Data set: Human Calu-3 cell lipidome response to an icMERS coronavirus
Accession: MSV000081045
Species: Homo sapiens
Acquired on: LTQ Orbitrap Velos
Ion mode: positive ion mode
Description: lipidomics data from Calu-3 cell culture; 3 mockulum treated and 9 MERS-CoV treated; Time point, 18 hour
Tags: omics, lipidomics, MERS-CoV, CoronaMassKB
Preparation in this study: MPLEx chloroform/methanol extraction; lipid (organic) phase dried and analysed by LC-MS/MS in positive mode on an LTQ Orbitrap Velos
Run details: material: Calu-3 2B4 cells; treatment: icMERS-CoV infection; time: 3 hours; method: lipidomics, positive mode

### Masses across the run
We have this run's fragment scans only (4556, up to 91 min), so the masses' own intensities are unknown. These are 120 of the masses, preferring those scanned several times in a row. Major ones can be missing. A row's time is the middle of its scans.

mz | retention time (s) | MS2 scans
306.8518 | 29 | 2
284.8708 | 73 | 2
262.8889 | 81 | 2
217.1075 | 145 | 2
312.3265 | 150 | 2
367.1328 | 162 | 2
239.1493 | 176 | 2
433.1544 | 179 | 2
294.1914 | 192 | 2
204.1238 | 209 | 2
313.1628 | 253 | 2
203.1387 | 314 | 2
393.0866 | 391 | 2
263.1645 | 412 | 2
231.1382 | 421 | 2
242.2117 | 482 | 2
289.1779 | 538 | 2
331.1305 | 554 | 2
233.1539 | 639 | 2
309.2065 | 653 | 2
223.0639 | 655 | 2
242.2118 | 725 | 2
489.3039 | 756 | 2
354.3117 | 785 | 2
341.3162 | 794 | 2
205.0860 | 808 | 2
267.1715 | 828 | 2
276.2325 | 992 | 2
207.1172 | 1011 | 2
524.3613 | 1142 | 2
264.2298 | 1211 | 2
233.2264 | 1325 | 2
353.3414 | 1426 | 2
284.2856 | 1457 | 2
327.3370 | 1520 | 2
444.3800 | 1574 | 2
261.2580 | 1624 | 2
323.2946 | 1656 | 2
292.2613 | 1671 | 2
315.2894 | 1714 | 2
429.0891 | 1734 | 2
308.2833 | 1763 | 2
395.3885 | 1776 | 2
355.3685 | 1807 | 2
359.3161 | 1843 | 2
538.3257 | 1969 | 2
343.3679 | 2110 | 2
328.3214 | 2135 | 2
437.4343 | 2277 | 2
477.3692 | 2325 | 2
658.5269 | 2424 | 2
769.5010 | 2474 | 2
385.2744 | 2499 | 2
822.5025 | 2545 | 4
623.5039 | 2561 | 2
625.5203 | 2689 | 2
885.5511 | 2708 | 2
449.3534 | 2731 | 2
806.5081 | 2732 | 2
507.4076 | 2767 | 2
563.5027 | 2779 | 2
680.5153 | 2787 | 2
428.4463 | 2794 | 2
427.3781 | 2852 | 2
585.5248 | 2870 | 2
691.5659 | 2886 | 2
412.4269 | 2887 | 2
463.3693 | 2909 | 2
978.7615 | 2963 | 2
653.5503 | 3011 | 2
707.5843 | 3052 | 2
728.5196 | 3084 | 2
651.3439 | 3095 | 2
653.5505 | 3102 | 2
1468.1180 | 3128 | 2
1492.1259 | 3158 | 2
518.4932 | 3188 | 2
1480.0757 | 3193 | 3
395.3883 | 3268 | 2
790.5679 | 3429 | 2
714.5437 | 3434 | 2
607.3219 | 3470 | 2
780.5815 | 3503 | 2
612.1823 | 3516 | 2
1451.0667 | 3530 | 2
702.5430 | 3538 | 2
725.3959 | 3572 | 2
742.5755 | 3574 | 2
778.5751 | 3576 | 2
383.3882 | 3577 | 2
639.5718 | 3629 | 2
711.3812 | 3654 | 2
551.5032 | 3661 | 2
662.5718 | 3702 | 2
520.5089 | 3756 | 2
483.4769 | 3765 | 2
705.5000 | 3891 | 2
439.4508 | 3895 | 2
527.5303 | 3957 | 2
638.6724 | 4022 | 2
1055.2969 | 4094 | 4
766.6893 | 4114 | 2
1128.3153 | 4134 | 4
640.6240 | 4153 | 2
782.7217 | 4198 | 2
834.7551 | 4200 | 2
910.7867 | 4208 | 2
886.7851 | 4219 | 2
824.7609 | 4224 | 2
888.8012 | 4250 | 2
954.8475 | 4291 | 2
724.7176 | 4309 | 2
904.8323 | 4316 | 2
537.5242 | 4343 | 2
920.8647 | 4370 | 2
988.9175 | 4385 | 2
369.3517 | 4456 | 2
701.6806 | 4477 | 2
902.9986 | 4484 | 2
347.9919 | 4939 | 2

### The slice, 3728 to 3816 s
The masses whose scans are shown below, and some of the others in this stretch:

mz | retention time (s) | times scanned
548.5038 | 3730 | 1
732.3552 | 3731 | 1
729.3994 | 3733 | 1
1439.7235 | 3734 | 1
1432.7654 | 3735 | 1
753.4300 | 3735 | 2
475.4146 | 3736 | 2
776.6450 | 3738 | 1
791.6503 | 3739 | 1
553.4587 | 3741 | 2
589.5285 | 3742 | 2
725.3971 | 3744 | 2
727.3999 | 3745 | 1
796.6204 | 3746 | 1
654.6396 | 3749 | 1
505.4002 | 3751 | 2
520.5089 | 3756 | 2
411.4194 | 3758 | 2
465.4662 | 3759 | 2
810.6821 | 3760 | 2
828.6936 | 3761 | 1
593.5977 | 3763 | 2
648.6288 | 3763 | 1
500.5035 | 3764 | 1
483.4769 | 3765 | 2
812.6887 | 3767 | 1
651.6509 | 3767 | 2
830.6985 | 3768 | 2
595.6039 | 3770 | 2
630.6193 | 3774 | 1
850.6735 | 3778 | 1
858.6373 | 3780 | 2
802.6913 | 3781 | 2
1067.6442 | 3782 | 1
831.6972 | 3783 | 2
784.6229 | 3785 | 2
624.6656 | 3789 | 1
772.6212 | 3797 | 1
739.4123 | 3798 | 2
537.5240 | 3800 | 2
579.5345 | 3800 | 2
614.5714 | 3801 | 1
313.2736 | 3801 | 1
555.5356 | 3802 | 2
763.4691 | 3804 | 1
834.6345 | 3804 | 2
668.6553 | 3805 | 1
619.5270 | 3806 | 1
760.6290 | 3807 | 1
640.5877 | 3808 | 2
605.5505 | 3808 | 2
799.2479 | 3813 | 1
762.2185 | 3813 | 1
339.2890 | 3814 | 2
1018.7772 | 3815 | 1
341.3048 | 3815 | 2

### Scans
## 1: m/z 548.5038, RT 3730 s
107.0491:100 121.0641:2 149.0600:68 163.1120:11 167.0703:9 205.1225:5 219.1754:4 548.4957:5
[M+NH4]+ of C35H62O3; probably Irganox 1076, CCCCCCCCCCCCCCCCCCOC(=O)CCc1cc(C(C)(C)C)c(O)c(C(C)(C)C)c1 or a near isomer.
Assigned peaks: 107.0491 = C7H7O+ | 149.0600 = C9H9O2+ | 163.1120 = C11H15O+ | 167.0703 = C9H11O3+ | 205.1225 = C13H17O2+

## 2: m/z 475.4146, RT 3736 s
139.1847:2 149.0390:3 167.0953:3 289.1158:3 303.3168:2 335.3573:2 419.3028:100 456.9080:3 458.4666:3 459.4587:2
Best ion formula, uncertain: C31H55O3+. This scan alone may not settle the call. Much of the strong signal is not assigned to this ion.

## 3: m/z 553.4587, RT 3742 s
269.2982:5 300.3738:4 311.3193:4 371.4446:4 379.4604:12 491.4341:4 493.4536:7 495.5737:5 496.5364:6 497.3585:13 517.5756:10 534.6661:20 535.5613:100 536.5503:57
Composition C35H62NaO3+; not identified further. This ion alone may not settle the call.

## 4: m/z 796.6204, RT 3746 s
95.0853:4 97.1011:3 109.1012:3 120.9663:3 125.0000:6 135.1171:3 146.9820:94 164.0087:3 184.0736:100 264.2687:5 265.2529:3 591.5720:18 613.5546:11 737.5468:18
Best ion formula, uncertain: C44H88NNaO7P+. Class: Glycerophospholipids.
Assigned peaks: 146.9820 = C2H5NaO4P+ | 264.2687 = C18H34N+ | 737.5468 = C41H79NaO7P+

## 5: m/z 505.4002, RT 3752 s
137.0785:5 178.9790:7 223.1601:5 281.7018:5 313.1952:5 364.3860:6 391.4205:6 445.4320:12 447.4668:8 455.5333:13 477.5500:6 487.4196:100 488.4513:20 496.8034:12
Best ion formula, uncertain: C30H53N2O4+. This scan alone may not settle the call.

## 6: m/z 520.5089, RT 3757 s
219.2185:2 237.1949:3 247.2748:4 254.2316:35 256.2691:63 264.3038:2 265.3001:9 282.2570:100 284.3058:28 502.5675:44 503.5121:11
Best ion formula, uncertain: C34H66NO2+. Much of the strong signal is not assigned to this ion.

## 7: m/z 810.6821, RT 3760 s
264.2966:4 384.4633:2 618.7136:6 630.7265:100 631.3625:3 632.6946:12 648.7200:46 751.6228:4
Composition C48H92NO8+; not identified further. This scan alone may not settle the call. Much of the strong signal is not assigned to this ion.

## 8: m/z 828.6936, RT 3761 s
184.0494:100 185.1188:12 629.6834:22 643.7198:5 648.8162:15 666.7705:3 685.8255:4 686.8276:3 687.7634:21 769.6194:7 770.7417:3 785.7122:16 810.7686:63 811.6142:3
Best ion formula, uncertain: C48H94NO9+. This scan alone may not settle the call. Much of the strong signal is not assigned to this ion.

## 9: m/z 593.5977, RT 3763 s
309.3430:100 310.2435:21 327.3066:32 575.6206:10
Best ion formula, uncertain: C38H77N2O2+. This scan alone may not settle the call. Much of the strong signal is not assigned to this ion.

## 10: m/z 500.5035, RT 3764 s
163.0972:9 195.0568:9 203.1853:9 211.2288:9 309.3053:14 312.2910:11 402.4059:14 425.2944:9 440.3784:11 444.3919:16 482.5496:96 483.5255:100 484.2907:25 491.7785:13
Best ion formula, uncertain: C31H66NO3+. This scan alone may not settle the call. Much of the strong signal is not assigned to this ion.

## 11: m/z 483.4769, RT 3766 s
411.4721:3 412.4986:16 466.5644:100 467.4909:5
Best ion formula, uncertain: C31H63O3+. This scan alone may not settle the call. Much of the strong signal is not assigned to this ion.

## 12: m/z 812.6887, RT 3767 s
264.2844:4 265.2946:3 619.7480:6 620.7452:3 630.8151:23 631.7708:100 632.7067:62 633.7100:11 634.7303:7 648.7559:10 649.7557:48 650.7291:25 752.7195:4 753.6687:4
Best ion formula, uncertain: C48H95NO6P+. This ion alone may not settle the call. Much of the strong signal is not assigned to this ion.

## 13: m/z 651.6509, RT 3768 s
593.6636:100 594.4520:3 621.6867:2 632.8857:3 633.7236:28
Likely inorganic or metal-containing ion.

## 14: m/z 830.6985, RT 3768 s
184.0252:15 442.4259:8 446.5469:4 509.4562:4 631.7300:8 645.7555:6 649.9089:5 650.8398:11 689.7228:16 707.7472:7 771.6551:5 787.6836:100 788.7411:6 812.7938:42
Likely formula C48H96NO7P ([M+H]+, ion C48H97NO7P+). Class: Glycerophospholipids. This scan alone may not settle the call.
Assigned peaks: 442.4259 = C27H56NO3+

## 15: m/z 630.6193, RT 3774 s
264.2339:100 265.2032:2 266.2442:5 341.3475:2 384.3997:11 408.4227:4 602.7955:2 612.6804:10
Composition C42H80NO2+; not identified further. This scan alone may not settle the call.

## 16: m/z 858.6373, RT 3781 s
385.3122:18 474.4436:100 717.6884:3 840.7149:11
Composition C51H89NO7P+; not identified further. This scan alone may not settle the call.
Assigned peaks: 385.3122 = C26H41O2+

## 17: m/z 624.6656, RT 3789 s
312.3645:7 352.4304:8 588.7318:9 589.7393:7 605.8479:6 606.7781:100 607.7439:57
Composition C41H86NO2+; not identified further. This scan alone may not settle the call.

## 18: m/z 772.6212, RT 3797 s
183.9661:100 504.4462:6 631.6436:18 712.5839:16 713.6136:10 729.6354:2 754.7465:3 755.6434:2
Best ion formula, uncertain: C44H87NO7P+. This scan alone may not settle the call. Much of the strong signal is not assigned to this ion.

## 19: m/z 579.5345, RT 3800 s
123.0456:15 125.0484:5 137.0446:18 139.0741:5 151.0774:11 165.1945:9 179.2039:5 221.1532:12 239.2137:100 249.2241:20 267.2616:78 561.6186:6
Composition C37H71O4+; not identified further. This scan alone may not settle the call.

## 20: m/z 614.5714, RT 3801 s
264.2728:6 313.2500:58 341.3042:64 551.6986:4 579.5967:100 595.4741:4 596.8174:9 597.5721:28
Likely inorganic or metal-containing ion.

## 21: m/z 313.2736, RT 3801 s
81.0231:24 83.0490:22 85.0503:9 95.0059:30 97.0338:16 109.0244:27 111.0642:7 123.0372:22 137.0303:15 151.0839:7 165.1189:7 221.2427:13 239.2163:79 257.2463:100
Best ion formula, uncertain: C19H37O3+. This scan alone may not settle the call.

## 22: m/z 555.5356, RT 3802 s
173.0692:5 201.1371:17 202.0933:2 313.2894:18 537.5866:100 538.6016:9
Best ion formula, uncertain: C35H71O4+. This scan alone may not settle the call. Much of the strong signal is not assigned to this ion.

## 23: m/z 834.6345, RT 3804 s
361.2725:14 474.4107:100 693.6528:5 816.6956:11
Composition C49H89NO7P+; not identified further. This scan alone may not settle the call.

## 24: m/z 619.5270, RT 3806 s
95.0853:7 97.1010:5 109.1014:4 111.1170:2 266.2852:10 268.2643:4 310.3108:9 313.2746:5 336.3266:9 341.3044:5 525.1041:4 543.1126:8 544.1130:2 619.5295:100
Best ion formula, uncertain: C37H72NaO5+.

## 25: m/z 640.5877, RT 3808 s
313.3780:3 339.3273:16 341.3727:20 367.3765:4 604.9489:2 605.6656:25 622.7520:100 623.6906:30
Best ion formula, uncertain: C39H78NO5+. Much of the strong signal is not assigned to this ion.

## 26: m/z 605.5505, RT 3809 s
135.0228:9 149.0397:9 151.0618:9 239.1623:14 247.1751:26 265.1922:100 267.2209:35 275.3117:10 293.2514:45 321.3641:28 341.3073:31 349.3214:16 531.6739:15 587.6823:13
Composition C39H73O4+; not identified further. This scan alone may not settle the call.

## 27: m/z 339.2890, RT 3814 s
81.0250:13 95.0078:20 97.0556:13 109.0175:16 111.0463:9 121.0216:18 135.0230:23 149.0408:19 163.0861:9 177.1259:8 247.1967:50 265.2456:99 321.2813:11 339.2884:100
Best ion formula, uncertain: C21H39O3+. This scan alone may not settle the call. Much of the strong signal is not assigned to this ion.

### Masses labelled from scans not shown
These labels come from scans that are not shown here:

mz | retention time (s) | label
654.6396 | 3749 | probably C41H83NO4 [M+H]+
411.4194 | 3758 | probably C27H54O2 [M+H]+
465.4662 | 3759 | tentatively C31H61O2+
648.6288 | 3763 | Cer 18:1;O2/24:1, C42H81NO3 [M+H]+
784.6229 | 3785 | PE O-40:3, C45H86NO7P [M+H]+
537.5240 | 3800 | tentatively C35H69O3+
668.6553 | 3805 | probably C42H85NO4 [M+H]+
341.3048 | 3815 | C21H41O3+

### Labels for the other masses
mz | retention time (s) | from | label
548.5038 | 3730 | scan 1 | likely Irganox 1076 or an isomer, C35H62O3 [M+NH4]+, usually a lab contaminant
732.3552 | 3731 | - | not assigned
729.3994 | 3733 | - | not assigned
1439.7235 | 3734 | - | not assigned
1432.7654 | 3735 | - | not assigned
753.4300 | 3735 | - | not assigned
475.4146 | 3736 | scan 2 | tentatively C31H55O3+ (the spectrum may be mixed)
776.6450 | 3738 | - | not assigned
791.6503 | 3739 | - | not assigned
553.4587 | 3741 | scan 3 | probably C35H62NaO3+
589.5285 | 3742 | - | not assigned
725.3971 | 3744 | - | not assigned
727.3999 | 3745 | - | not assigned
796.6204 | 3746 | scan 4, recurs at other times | tentatively C44H88NNaO7P+ (perhaps background, or a peak's tail)
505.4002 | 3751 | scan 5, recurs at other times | tentatively C30H53N2O4+ (perhaps background, or a peak's tail)
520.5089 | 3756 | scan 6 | tentatively C34H66NO2+ (the spectrum may be mixed)
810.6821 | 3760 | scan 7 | probably C48H92NO8+ (the spectrum may be mixed)
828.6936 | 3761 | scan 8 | tentatively C48H94NO9+ (the spectrum may be mixed)
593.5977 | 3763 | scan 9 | tentatively C38H77N2O2+ (the spectrum may be mixed)
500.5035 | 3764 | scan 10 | tentatively C31H66NO3+ (the spectrum may be mixed)
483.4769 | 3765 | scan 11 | tentatively C31H63O3+ (the spectrum may be mixed)
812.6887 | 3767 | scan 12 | tentatively C48H95NO6P+ (the spectrum may be mixed)
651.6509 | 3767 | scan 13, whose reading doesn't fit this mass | not assigned
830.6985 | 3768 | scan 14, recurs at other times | probably C48H96NO7P [M+H]+ (perhaps background, or a peak's tail)
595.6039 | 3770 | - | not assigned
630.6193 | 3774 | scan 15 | probably C42H80NO2+
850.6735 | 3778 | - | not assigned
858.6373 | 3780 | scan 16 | probably C51H89NO7P+
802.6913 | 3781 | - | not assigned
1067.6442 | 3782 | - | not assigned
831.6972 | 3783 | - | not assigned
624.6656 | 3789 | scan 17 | probably C41H86NO2+
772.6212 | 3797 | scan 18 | tentatively C44H87NO7P+ (the spectrum may be mixed)
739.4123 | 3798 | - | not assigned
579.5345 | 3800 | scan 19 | probably C37H71O4+
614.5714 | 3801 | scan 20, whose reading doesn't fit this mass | not assigned
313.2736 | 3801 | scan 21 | tentatively C19H37O3+
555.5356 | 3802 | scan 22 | tentatively C35H71O4+ (the spectrum may be mixed)
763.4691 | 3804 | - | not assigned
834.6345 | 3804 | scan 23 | probably C49H89NO7P+
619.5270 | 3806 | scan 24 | tentatively C37H72NaO5+
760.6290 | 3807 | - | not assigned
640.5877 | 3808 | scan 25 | tentatively C39H78NO5+ (the spectrum may be mixed)
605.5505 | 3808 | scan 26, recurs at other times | probably C39H73O4+ (perhaps background, or a peak's tail)
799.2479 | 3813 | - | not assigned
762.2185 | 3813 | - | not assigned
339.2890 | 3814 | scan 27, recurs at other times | tentatively C21H39O3+ (the spectrum may be mixed) (perhaps background, or a peak's tail)
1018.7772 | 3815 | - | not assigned